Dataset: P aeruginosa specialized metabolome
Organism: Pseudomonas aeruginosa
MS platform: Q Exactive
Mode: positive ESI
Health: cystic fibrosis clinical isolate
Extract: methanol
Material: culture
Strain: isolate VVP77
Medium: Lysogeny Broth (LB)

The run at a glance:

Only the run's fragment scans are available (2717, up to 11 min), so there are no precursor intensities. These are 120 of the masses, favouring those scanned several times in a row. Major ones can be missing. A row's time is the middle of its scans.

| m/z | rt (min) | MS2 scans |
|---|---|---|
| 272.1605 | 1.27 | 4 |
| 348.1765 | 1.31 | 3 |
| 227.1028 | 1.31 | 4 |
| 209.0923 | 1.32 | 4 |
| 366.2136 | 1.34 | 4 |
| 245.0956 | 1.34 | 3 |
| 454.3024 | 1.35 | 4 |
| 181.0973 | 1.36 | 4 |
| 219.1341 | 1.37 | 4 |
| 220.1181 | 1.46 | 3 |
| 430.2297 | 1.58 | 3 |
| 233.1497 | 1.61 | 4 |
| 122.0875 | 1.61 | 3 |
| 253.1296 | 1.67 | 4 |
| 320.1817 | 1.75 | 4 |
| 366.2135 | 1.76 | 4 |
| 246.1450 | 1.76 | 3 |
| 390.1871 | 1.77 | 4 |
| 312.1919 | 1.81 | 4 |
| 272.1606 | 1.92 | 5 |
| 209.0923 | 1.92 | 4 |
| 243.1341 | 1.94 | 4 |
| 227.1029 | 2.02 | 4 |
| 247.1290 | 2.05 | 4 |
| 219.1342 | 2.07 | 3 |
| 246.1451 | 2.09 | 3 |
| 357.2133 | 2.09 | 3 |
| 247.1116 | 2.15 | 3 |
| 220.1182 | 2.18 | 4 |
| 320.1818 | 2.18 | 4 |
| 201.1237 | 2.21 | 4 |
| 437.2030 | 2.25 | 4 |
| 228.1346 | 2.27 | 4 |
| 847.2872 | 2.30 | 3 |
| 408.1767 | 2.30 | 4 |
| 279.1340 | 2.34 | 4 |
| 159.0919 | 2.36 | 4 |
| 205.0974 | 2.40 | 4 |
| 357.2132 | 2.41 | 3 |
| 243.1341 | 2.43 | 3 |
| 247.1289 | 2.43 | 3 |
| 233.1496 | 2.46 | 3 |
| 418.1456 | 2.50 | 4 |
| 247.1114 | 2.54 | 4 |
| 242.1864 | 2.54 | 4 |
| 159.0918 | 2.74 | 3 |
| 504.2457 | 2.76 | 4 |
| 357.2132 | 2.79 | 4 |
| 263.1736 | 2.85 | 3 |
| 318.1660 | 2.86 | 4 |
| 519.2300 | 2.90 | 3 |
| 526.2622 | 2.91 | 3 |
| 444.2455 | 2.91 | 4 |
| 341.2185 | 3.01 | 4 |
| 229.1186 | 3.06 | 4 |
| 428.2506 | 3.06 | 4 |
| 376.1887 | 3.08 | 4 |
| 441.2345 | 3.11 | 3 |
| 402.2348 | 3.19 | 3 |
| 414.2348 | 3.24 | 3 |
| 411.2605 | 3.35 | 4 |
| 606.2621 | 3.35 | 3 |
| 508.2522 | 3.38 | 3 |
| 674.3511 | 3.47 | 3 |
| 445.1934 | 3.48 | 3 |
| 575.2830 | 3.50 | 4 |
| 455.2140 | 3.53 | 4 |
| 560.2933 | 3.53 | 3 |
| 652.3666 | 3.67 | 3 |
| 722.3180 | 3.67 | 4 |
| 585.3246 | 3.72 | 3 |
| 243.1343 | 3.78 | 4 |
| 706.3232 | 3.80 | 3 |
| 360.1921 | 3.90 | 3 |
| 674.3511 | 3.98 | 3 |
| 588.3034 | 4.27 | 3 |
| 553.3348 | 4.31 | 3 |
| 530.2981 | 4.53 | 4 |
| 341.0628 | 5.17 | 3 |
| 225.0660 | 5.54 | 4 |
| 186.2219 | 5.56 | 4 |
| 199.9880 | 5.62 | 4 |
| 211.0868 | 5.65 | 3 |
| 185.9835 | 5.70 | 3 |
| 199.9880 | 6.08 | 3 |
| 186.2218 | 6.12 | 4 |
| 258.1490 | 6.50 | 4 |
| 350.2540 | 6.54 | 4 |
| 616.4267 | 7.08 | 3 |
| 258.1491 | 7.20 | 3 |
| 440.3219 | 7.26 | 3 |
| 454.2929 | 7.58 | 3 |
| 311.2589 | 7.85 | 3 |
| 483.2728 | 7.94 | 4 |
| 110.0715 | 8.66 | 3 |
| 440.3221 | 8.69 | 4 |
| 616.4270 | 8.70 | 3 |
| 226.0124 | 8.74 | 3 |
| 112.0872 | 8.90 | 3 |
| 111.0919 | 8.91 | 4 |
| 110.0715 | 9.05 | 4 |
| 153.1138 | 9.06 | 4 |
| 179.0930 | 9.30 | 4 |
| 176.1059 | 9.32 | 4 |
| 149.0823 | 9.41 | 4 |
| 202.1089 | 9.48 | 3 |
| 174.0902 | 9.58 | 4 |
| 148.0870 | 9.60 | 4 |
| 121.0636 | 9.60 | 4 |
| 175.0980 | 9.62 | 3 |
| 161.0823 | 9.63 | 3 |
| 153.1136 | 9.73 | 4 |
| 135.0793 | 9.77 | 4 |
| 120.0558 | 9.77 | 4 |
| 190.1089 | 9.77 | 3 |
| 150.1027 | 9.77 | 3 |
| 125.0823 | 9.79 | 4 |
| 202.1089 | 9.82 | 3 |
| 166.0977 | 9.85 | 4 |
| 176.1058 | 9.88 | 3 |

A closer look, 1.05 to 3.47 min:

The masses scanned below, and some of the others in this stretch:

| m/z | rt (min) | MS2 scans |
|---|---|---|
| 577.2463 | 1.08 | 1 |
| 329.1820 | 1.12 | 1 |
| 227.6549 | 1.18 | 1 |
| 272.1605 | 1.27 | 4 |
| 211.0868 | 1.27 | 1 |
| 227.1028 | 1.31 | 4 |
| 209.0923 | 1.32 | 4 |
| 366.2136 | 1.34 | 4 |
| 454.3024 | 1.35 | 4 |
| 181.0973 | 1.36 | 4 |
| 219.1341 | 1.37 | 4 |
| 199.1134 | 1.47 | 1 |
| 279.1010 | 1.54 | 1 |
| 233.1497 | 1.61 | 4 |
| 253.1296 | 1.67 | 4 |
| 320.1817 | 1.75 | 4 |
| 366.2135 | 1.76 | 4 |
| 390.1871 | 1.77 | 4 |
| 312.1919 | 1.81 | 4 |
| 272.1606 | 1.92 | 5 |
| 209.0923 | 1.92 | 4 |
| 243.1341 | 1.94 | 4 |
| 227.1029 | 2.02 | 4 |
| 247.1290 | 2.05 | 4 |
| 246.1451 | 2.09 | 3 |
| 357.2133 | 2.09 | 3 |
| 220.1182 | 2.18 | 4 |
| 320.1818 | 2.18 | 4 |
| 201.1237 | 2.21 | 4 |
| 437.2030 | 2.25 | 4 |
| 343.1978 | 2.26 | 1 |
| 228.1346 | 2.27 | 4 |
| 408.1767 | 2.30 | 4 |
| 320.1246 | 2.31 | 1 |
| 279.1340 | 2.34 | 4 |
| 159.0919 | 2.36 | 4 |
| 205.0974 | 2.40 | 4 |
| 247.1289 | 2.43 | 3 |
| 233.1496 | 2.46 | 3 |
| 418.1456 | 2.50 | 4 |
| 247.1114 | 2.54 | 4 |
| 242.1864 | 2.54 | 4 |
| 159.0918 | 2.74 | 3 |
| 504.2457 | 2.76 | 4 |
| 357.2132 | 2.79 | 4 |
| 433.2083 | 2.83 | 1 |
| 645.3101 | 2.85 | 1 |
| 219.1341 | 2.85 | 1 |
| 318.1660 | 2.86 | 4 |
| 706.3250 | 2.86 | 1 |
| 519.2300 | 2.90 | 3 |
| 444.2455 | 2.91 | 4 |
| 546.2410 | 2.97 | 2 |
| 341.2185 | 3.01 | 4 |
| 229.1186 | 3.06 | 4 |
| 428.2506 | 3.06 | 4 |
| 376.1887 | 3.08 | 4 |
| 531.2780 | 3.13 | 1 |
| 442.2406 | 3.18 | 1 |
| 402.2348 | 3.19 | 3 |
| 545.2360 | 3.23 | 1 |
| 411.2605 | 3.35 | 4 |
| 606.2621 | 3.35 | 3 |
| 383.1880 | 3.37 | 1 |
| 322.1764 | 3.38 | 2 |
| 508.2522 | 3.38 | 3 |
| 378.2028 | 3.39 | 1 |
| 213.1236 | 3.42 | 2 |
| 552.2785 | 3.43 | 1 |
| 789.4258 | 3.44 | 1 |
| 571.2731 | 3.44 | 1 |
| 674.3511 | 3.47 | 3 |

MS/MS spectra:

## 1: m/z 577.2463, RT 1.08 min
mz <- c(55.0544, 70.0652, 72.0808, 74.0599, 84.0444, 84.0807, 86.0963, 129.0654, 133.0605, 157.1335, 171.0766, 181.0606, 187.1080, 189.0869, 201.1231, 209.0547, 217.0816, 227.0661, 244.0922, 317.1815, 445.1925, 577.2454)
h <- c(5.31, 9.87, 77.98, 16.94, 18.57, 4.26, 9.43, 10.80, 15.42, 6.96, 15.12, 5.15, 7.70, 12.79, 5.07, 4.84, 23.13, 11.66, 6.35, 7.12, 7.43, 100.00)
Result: C22H37N6O12+; most likely C22H36N6O12 as [M+H]+. No structure assigned. (p = 0.89).
Chance of each structure for C22H36N6O12 [M+H]+:
- CC(C)C(NC(=O)C(CC(=O)O)NC(=O)C(N)C(C)O)C(=O)NC(CCC(=O)O)C(=O)NC(CC(N)=O)C(=O)O (in silico): 0.10
- other: 0.90
Peaks:
- 55.0544 = C4H7+
- 70.0652 = C4H8N+
- 72.0808 = C4H10N+
- 74.0599 = C3H8NO+
- 84.0444 = C4H6NO+
- 84.0807 = C5H10N+
- 86.0963 = C5H12N+
- 129.0654 = C5H9N2O2+
- 133.0605 = C4H9N2O3+
- 157.1335 = C8H17N2O+
- 171.0766 = C7H11N2O3+
- 181.0606 = C8H9N2O3+
- 187.1080 = C8H15N2O3+
- 189.0869 = C7H13N2O4+
- 201.1231 = C9H17N2O3+
- 209.0547 = C9H9N2O4+
- 217.0816 = C8H13N2O5+
- 227.0661 = C9H11N2O5+
- 244.0922 = C9H14N3O5+
- 317.1815 = C13H25N4O5+
- 445.1925 = C18H29N4O9+
- 577.2454 = C22H37N6O12+ (precursor)

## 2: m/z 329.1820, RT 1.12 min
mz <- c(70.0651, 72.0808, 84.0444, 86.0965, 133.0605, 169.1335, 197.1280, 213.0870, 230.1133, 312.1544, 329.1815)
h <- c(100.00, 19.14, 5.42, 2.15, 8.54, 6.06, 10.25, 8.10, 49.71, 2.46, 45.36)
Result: Tentatively Val-Pro-Asn, CC(C)C(N)C(=O)N1CCCC1C(=O)NC(CC(N)=O)C(=O)O or a related isomer (C14H24N4O5, [M+H]+). (p = 0.61).
Peaks:
- 70.0651 = C4H8N+
- 72.0808 = C4H10N+
- 84.0444 = C4H6NO+
- 133.0605 = C4H9N2O3+
- 169.1335 = C9H17N2O+
- 197.1280 = C10H17N2O2+
- 213.0870 = C9H13N2O4+
- 230.1133 = C9H16N3O4+ (C5H9NO lost)
- 329.1815 = C14H25N4O5+ (precursor)

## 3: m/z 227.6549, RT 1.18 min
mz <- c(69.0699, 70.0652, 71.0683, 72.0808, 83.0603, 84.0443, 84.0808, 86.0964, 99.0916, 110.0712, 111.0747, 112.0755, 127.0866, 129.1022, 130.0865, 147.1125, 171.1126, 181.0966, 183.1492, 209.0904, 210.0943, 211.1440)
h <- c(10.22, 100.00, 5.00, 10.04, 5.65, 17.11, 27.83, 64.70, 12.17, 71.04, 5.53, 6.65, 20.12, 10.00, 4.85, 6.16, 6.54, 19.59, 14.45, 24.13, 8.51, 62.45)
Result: Unassigned.

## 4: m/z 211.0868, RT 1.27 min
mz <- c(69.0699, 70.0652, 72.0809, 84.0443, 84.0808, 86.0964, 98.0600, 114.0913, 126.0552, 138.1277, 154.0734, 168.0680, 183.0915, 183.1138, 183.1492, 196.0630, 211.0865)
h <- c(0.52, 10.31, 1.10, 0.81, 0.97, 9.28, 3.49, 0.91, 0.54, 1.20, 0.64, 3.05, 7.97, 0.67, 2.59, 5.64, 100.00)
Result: Composition C13H11N2O+; not identified further.

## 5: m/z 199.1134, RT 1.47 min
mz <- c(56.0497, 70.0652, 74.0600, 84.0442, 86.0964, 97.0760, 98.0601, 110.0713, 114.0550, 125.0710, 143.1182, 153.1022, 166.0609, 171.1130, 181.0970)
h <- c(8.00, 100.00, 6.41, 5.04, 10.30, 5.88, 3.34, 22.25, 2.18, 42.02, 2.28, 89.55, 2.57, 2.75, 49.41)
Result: No annotation.

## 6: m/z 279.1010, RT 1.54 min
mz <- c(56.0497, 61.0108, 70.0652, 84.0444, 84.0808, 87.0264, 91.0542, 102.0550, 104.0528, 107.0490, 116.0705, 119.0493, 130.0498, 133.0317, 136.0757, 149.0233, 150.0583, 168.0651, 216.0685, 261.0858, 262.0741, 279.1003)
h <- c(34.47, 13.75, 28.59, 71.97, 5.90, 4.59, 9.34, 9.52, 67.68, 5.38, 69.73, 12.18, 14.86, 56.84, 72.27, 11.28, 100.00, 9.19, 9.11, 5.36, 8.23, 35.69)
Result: Tentatively gamma-Glutamylmethionine, CSCCC(NC(=O)CCC(N)C(=O)O)C(=O)O (C10H18N2O5S, [M+H]+). (p = 0.59). Class: Carboxylic acids and derivatives.
Chance of each structure for C10H18N2O5S [M+H]+:
- gamma-Glutamylmethionine, CSCCC(NC(=O)CCC(N)C(=O)O)C(=O)O: 0.59
- other: 0.41
Peaks:
- 56.0497 = C3H6N+
- 61.0108 = C2H5S+
- 70.0652 = C4H8N+
- 84.0444 = C4H6NO+
- 84.0808 = C5H10N+
- 87.0264 = C4H7S+
- 91.0542 = C7H7+
- 102.0550 = C4H8NO2+
- 104.0528 = C4H10NS+
- 107.0490 = C7H7O+
- 116.0705 = C5H10NO2+
- 119.0493 = C8H7O+
- 130.0498 = C5H8NO3+
- 133.0317 = C5H9O2S+
- 136.0757 = C8H10NO+
- 149.0233 = C8H5O3+
- 150.0583 = C5H12NO2S+
- 168.0651 = C8H10NO3+
- 216.0685 = C9H14NO3S+ (CH5NO2 lost)
- 262.0741 = C10H16NO5S+ (NH3 lost)
- 279.1003 = C10H19N2O5S+ (precursor)

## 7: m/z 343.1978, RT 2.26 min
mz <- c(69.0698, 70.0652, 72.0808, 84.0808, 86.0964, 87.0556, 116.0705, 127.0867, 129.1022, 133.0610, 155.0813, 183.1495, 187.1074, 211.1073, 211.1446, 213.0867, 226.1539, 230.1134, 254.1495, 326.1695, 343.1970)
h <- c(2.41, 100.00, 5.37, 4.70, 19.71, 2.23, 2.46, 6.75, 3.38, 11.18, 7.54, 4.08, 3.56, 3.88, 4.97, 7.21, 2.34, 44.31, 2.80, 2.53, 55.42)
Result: C15H27N4O5+; most likely C15H26N4O5 as [M+H]+. No structure assigned. (p = 0.99).
Chance of each structure for C15H26N4O5 [M+H]+:
- Leu-Pro-Asn, CC(C)CC(N)C(=O)N1CCCC1C(=O)NC(CC(N)=O)C(=O)O: 0.07
- Ile-Pro-Asn, CCC(C)C(N)C(=O)N1CCCC1C(=O)NC(CC(N)=O)C(=O)O: 0.04
- other: 0.89
Peaks:
- 70.0652 = C4H8N+
- 72.0808 = C4H10N+
- 84.0808 = C5H10N+
- 86.0964 = C5H12N+
- 127.0867 = C6H11N2O+
- 133.0610 = C4H9N2O3+
- 155.0813 = C7H11N2O2+
- 183.1495 = C10H19N2O+
- 211.1446 = C11H19N2O2+
- 213.0867 = C9H13N2O4+
- 230.1134 = C9H16N3O4+
- 343.1970 = C15H27N4O5+ (precursor)

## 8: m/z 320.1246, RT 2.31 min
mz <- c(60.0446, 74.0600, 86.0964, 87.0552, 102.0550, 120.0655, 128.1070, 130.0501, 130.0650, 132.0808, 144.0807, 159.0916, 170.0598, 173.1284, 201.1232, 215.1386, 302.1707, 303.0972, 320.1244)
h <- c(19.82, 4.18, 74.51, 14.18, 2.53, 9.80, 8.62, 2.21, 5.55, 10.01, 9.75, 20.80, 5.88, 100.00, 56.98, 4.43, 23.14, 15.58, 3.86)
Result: Composition C15H18N3O5+; not identified further.

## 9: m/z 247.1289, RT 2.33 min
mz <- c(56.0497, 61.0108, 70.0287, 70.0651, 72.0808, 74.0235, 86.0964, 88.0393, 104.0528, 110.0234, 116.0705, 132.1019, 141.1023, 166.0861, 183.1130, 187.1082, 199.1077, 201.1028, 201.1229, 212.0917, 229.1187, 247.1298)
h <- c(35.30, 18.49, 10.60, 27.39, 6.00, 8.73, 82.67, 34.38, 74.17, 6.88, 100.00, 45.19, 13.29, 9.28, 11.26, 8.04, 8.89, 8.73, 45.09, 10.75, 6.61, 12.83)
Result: Tentatively Asp-Ile, CCC(C)C(NC(=O)C(N)CC(=O)O)C(=O)O or a related isomer (C10H18N2O5, [M+H]+). (p = 0.63). Class: Carboxylic acids and derivatives.
Peaks:
- 56.0497 = C3H6N+
- 70.0287 = C3H4NO+
- 70.0651 = C4H8N+
- 72.0808 = C4H10N+
- 74.0235 = C2H4NO2+
- 86.0964 = C5H12N+
- 88.0393 = C3H6NO2+
- 110.0234 = C5H4NO2+
- 116.0705 = C5H10NO2+
- 132.1019 = C6H14NO2+
- 141.1023 = C7H13N2O+
- 166.0861 = C9H12NO2+
- 183.1130 = C9H15N2O2+ (CH2O2 + H2O lost)
- 187.1082 = C8H15N2O3+ (C2H4O2 lost)
- 199.1077 = C9H15N2O3+ (CH4O2 lost)
- 201.1229 = C9H17N2O3+ (CH2O2 lost)
- 212.0917 = C10H14NO4+ (H2O + NH3 lost)
- 229.1187 = C10H17N2O4+ (H2O lost)
- 247.1298 = C10H19N2O5+ (precursor)

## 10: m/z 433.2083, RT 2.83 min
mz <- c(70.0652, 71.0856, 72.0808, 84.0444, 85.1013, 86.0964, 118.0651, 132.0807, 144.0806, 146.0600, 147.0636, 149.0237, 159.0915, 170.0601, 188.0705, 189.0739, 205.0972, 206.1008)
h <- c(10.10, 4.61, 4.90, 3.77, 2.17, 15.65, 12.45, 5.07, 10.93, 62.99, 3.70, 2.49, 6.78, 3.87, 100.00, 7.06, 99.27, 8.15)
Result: Tentatively CCC(C)C(N)C(=O)NC(CC(=O)O)C(=O)NC(Cc1c[nH]c2ccccc12)C(=O)O or a related isomer (C21H28N4O6, [M+H]+). (p = 0.52).
Peaks:
- 70.0652 = C4H8N+
- 71.0856 = C5H11+
- 72.0808 = C4H10N+
- 86.0964 = C5H12N+
- 118.0651 = C8H8N+
- 132.0807 = C9H10N+
- 144.0806 = C10H10N+
- 146.0600 = C9H8NO+
- 159.0915 = C10H11N2+
- 188.0705 = C11H10NO2+
- 205.0972 = C11H13N2O2+

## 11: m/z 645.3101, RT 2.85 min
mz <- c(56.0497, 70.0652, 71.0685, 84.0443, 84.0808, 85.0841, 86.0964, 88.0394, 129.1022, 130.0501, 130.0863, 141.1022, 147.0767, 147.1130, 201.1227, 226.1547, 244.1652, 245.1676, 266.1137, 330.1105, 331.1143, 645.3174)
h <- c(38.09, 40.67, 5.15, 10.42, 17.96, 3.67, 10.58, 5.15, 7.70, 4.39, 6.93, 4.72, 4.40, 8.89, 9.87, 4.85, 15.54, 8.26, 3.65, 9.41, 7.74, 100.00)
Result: C27H46N7O9S+; most likely C27H45N7O9S as [M+H]+. No structure assigned. (p = 0.81) Class: Polypeptides. The selected precursor is its M+1 isotope peak.

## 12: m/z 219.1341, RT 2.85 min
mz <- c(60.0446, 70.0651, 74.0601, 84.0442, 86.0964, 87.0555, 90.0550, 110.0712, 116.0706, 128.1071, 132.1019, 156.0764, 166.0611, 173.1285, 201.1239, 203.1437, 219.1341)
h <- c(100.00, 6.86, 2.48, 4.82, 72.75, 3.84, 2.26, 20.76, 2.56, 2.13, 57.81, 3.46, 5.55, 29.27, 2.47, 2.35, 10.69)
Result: C9H19N2O4+; most likely C9H18N2O4 as [M+H]+. No structure assigned. (p = 0.98). Class: Carboxylic acids and derivatives.
Peaks:
- 60.0446 = C2H6NO+
- 70.0651 = C4H8N+
- 84.0442 = C4H6NO+
- 86.0964 = C5H12N+
- 132.1019 = C6H14NO2+ (C3H5NO2 lost)
- 173.1285 = C8H17N2O2+ (CH2O2 lost)
- 219.1341 = C9H19N2O4+ (precursor)

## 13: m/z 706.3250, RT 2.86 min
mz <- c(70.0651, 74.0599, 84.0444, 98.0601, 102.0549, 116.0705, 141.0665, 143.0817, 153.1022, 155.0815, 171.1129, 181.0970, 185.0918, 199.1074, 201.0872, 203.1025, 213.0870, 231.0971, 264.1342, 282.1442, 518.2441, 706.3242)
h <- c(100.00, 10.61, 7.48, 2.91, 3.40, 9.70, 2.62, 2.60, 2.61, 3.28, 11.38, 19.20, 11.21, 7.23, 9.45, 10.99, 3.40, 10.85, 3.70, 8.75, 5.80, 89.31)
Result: Small ions: 171.1129 C8H15N2O2+, 116.0705 C5H10NO2+, 84.0444 C4H6NO+, 74.0599 C3H8NO+, 70.0651 C4H8N+. Commonly read as 70.0651 (proline immonium), though other structures fit.

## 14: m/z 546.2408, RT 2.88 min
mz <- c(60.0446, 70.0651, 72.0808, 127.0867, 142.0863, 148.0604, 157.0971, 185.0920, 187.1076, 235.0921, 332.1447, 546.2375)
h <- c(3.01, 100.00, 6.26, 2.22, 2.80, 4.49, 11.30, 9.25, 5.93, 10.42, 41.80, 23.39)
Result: C22H36N5O11+; most likely C22H35N5O11 as [M+H]+. No structure assigned. (p = 0.93). Class: Polypeptides. A better scan would help confirm this.
Chance of each structure for C22H35N5O11 [M+H]+:
- CC(C)C(NC(=O)C(CCC(=O)O)NC(=O)C(N)CC(=O)O)C(=O)N1CCCC1C(=O)NC(CO)C(=O)O (in silico): 0.12
- other: 0.88
Peaks:
- 70.0651 = C4H8N+
- 72.0808 = C4H10N+
- 148.0604 = C5H10NO4+
- 157.0971 = C7H13N2O2+
- 185.0920 = C8H13N2O3+
- 187.1076 = C8H15N2O3+
- 235.0921 = C8H15N2O6+
- 332.1447 = C13H22N3O7+
- 546.2375 = C22H36N5O11+ (precursor)

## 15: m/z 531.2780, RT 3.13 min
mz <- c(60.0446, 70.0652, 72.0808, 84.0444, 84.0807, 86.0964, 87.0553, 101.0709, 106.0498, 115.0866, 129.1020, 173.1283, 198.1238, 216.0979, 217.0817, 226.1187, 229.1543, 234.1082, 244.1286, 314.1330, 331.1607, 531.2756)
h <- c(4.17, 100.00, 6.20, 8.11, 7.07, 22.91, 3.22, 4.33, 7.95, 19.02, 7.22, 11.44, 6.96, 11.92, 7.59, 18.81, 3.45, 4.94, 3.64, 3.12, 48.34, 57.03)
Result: Ion formula probably C22H39N6O9+. This spectrum alone may not be enough to confirm it. (p = 0.78).
Peaks:
- 60.0446 = C2H6NO+
- 70.0652 = C4H8N+
- 72.0808 = C4H10N+
- 84.0444 = C4H6NO+
- 84.0807 = C5H10N+
- 86.0964 = C5H12N+
- 101.0709 = C4H9N2O+
- 106.0498 = C3H8NO3+
- 115.0866 = C5H11N2O+
- 129.1020 = C6H13N2O+
- 173.1283 = C8H17N2O2+
- 198.1238 = C9H16N3O2+
- 216.0979 = C8H14N3O4+
- 217.0817 = C8H13N2O5+
- 226.1187 = C10H16N3O3+
- 234.1082 = C8H16N3O5+
- 331.1607 = C13H23N4O6+
- 531.2756 = C22H39N6O9+ (precursor)

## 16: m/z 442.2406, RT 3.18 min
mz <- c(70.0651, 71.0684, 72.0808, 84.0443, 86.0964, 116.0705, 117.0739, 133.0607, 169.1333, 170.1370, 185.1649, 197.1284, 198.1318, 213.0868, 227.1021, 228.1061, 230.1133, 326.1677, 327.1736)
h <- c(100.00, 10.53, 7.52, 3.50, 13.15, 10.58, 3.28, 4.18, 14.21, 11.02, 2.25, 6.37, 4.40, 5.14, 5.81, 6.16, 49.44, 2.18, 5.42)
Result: Small ions: 169.1333 C9H17N2O+, 116.0705 C5H10NO2+, 86.0964 C5H12N+, 72.0808 C4H10N+, 70.0651 C4H8N+. Commonly read as 70.0651 (proline immonium), though other structures fit.

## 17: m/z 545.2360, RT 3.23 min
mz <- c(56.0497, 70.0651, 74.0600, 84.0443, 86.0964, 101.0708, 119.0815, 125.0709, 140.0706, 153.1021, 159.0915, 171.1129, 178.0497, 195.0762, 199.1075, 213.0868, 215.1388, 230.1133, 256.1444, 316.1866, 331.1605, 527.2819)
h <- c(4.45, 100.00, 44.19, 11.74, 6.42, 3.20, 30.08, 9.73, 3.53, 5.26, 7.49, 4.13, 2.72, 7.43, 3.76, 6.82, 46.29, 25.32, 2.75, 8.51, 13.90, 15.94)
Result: Ion formula probably C25H33N6O8+. (p = 0.59).
Peaks:
- 56.0497 = C3H6N+
- 70.0651 = C4H8N+
- 74.0600 = C3H8NO+
- 84.0443 = C4H6NO+
- 86.0964 = C5H12N+
- 119.0815 = C4H11N2O2+
- 125.0709 = C6H9N2O+
- 153.1021 = C8H13N2O+
- 159.0915 = C10H11N2+
- 171.1129 = C8H15N2O2+
- 195.0762 = C9H11N2O3+
- 213.0868 = C9H13N2O4+
- 215.1388 = C10H19N2O3+
- 230.1133 = C9H16N3O4+
- 316.1866 = C14H26N3O5+
- 331.1605 = C13H23N4O6+

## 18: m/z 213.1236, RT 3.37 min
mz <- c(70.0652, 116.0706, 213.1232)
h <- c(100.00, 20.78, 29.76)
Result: C10H17N2O3+; most likely C10H16N2O3 as [M+H]+. No structure assigned. (p = 0.90). Class: Carboxylic acids and derivatives.
Chance of each structure for C10H16N2O3 [M+H]+:
- Pro-Pro, O=C(O)C1CCCN1C(=O)C1CCCN1: 0.42
- other: 0.58
Peaks:
- 70.0652 = C4H8N+
- 116.0706 = C5H10NO2+ (C5H7NO lost)
- 213.1232 = C10H17N2O3+ (precursor)

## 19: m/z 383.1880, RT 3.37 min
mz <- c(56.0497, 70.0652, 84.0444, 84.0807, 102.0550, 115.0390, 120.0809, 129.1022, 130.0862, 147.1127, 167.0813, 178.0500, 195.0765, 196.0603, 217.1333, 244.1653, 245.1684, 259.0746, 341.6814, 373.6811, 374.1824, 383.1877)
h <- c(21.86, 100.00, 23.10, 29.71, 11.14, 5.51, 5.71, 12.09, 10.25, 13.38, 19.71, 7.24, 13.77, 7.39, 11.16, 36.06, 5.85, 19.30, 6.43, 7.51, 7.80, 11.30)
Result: Small ions: 167.0813 C8H11N2O2+, 147.1127 C6H15N2O2+, 130.0862 C6H12NO2+, 129.1022 C6H13N2O+, 120.0809 C8H10N+, 115.0390 C5H7O3+, 102.0550 C4H8NO2+, 84.0807 C5H10N+, 84.0444 C4H6NO+, 70.0652 C4H8N+, 56.0497 C3H6N+. Commonly read as 84.0807 (lysine or pipecolate immonium), 84.0444 (glutamate or glutamine fragment), 70.0652 (proline immonium), though other structures fit.

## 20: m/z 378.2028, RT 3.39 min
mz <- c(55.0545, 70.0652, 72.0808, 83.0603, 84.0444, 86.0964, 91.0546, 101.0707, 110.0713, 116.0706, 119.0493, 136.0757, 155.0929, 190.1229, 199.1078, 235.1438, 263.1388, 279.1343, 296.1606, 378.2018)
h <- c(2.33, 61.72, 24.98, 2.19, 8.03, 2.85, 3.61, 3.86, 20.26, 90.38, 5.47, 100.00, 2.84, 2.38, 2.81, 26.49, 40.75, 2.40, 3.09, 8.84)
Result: C19H28N3O5+; most likely C19H27N3O5 as [M+H]+. No structure assigned. (p = 0.98).
Chance of each structure for C19H27N3O5 [M+H]+:
- Val-Tyr-Pro, CC(C)C(N)C(=O)NC(Cc1ccc(O)cc1)C(=O)N1CCCC1C(=O)O: 0.27
- Tyr-Val-Pro, CC(C)C(NC(=O)C(N)Cc1ccc(O)cc1)C(=O)N1CCCC1C(=O)O: 0.20
- other: 0.53
Peaks:
- 70.0652 = C4H8N+
- 72.0808 = C4H10N+
- 84.0444 = C4H6NO+
- 110.0713 = C5H8N3+
- 116.0706 = C5H10NO2+
- 119.0493 = C8H7O+
- 136.0757 = C8H10NO+
- 235.1438 = C13H19N2O2+
- 263.1388 = C14H19N2O3+
- 378.2018 = C19H28N3O5+ (precursor)

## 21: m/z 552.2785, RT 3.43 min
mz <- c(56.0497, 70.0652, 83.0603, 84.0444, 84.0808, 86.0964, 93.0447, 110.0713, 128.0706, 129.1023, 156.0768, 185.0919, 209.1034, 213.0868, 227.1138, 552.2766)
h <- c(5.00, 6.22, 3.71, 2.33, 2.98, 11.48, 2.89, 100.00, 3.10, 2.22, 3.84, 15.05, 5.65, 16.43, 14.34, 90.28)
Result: Ion formula probably C24H38N7O8+. (p = 0.82). Class: Polypeptides.
Peaks:
- 56.0497 = C3H6N+
- 70.0652 = C4H8N+
- 86.0964 = C5H12N+
- 110.0713 = C5H8N3+
- 185.0919 = C8H13N2O3+
- 209.1034 = C9H13N4O2+
- 213.0868 = C9H13N2O4+
- 227.1138 = C9H15N4O3+
- 552.2766 = C24H38N7O8+ (precursor)

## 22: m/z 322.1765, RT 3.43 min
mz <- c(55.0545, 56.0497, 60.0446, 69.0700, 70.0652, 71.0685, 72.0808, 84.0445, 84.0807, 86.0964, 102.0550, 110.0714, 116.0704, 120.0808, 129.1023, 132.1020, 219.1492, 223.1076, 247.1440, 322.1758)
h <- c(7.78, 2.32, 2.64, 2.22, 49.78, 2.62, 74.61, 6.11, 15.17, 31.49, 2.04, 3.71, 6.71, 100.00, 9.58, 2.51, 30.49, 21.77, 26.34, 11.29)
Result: [M+H]+ of C16H23N3O4; probably Val-Phe-Gly, CC(C)C(N)C(=O)NC(Cc1ccccc1)C(=O)NCC(=O)O or a near isomer. (p = 0.71).
Peaks:
- 55.0545 = C4H7+
- 70.0652 = C4H8N+
- 72.0808 = C4H10N+
- 84.0445 = C4H6NO+
- 84.0807 = C5H10N+
- 86.0964 = C5H12N+
- 116.0704 = C5H10NO2+
- 120.0808 = C8H10N+
- 129.1023 = C6H13N2O+
- 219.1492 = C13H19N2O+
- 223.1076 = C11H15N2O3+ (C5H9NO lost)
- 247.1440 = C14H19N2O2+ (C2H5NO2 lost)
- 322.1758 = C16H24N3O4+ (precursor)

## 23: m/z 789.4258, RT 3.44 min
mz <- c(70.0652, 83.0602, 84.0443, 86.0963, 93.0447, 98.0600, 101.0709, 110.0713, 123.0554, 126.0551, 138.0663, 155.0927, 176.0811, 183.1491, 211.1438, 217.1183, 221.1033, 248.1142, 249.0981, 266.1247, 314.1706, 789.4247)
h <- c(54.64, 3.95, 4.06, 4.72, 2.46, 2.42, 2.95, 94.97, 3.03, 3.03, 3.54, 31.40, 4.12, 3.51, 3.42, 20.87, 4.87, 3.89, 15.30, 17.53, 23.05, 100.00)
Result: Ion formula probably C36H57N10O10+. (p = 0.68).
Chance of each structure for C36H56N10O10 [M+H]+:
- CC(C)CC(NC(=O)C1CCCN1C(=O)C(CCC(N)=O)NC(=O)C(N)Cc1cnc[nH]1)C(=O)N1CCCC1C(=O)N1CCCC1C(=O)NC(C(=O)O)C(C)O (in silico): 0.08
- CCC(C)C(NC(=O)C1CCCN1C(=O)C(CCC(N)=O)NC(=O)C(N)Cc1cnc[nH]1)C(=O)N1CCCC1C(=O)N1CCCC1C(=O)NC(C(=O)O)C(C)O (in silico): 0.03
- other: 0.89
Peaks:
- 70.0652 = C4H8N+
- 83.0602 = C4H7N2+
- 84.0443 = C4H6NO+
- 86.0963 = C5H12N+
- 110.0713 = C5H8N3+
- 155.0927 = C6H11N4O+
- 176.0811 = C9H10N3O+
- 217.1183 = C9H17N2O4+
- 221.1033 = C10H13N4O2+
- 248.1142 = C11H14N5O2+
- 249.0981 = C11H13N4O3+
- 266.1247 = C11H16N5O3+
- 314.1706 = C14H24N3O5+
- 789.4247 = C36H57N10O10+ (precursor)

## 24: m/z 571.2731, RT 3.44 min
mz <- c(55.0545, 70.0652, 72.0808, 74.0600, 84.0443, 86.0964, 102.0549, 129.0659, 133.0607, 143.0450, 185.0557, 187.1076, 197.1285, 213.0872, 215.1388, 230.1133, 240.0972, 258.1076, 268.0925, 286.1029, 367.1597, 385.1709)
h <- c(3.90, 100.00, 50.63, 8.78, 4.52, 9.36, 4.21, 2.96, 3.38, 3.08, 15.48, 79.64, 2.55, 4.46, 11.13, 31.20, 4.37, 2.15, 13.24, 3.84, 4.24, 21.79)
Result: Ion formula probably C24H39N6O10+. Another ion of the same compound would help confirm this. (p = 0.74).
Peaks:
- 70.0652 = C4H8N+
- 72.0808 = C4H10N+
- 74.0600 = C3H8NO+
- 84.0443 = C4H6NO+
- 86.0964 = C5H12N+
- 102.0549 = C4H8NO2+
- 185.0557 = C7H9N2O4+
- 187.1076 = C8H15N2O3+
- 213.0872 = C9H13N2O4+
- 215.1388 = C10H19N2O3+
- 230.1133 = C9H16N3O4+
- 240.0972 = C10H14N3O4+
- 268.0925 = C11H14N3O5+
- 367.1597 = C15H27O10+
- 385.1709 = C16H25N4O7+

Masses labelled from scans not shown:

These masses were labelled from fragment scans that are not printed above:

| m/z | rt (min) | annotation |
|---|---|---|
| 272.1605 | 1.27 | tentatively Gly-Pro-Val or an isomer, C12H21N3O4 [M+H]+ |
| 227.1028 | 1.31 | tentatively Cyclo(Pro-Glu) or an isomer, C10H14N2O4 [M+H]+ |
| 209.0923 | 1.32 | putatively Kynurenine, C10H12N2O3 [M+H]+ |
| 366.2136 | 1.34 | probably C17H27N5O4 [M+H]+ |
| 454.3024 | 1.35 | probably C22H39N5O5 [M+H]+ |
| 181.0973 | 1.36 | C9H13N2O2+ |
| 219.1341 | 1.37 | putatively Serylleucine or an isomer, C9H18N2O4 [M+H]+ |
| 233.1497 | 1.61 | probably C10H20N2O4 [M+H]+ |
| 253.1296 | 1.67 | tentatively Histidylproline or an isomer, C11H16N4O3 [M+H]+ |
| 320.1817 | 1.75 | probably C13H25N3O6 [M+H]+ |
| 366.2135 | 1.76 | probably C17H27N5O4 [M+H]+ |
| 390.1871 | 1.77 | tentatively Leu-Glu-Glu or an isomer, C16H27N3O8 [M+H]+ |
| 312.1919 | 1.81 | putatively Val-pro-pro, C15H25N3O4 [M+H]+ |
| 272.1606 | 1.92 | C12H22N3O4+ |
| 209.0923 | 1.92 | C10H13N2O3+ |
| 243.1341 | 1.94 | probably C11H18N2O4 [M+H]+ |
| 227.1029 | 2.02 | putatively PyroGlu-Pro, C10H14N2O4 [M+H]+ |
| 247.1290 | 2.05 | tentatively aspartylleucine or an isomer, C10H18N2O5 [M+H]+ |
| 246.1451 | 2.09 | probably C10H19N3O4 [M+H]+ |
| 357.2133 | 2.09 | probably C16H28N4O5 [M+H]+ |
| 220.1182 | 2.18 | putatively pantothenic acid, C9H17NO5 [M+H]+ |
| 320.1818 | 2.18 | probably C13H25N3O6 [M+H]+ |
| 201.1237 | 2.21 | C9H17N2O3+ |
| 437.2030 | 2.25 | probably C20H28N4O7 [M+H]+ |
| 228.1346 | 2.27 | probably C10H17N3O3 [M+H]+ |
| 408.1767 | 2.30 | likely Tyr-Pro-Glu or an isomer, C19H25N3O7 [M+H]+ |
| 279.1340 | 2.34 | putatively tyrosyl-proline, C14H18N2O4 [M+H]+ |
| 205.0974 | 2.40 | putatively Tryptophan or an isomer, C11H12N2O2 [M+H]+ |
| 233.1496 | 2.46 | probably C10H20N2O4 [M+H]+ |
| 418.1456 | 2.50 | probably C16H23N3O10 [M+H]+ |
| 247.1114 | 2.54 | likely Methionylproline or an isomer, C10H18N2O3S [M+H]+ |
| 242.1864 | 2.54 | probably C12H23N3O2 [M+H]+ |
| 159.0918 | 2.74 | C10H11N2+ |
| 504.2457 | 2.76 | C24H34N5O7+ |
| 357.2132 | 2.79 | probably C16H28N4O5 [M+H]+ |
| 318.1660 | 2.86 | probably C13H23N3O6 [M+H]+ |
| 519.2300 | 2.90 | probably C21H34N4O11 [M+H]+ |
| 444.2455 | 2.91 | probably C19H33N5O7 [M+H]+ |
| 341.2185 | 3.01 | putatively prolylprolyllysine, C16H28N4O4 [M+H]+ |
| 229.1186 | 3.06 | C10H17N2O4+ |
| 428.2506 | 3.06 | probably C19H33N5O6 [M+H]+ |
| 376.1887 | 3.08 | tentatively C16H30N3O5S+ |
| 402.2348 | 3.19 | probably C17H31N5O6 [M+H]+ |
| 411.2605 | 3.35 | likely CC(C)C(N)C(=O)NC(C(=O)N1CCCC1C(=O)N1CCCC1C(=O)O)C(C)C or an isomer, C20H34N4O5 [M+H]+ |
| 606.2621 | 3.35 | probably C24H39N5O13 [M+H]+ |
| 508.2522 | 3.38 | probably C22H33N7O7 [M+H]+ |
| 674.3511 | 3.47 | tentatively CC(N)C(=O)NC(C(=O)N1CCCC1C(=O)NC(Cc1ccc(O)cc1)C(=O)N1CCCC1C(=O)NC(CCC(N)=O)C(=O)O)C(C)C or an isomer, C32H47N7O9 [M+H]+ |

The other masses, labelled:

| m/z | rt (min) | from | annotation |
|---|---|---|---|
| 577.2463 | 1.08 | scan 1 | probably C22H36N6O12 [M+H]+ |
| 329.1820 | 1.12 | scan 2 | tentatively Val-Pro-Asn or an isomer, C14H24N4O5 [M+H]+ |
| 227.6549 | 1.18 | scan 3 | unlabelled |
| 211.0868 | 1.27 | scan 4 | probably C13H11N2O+ |
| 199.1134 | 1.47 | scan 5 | unlabelled |
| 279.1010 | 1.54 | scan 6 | tentatively gamma-Glutamylmethionine, C10H18N2O5S [M+H]+ |
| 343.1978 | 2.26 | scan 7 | probably C15H26N4O5 [M+H]+ |
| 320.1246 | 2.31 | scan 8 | probably C15H18N3O5+ |
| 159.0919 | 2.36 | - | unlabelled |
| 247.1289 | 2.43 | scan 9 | tentatively Asp-Ile or an isomer, C10H18N2O5 [M+H]+ |
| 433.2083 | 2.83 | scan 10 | tentatively CCC(C)C(N)C(=O)NC(CC(=O)O)C(=O)NC(Cc1c[nH]c2ccccc12)C(=O)O or an isomer, C21H28N4O6 [M+H]+ |
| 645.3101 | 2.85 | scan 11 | perhaps an isotope peak of C27H46N7O9S+ |
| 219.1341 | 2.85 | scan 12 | probably C9H18N2O4 [M+H]+ |
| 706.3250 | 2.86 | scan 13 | unlabelled |
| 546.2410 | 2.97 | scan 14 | probably C22H35N5O11 [M+H]+ |
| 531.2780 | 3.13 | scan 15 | tentatively C22H39N6O9+ |
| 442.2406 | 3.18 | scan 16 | unlabelled |
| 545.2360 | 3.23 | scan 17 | tentatively C25H33N6O8+ |
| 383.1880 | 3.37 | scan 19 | unlabelled |
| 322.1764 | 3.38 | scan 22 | likely Val-Phe-Gly or an isomer, C16H23N3O4 [M+H]+ |
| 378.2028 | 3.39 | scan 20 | probably C19H27N3O5 [M+H]+ |
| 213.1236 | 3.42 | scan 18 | probably C10H16N2O3 [M+H]+ |
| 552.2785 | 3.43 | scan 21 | tentatively C24H38N7O8+ |
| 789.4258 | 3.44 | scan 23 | tentatively C36H57N10O10+ |
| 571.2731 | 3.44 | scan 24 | tentatively C24H39N6O10+ |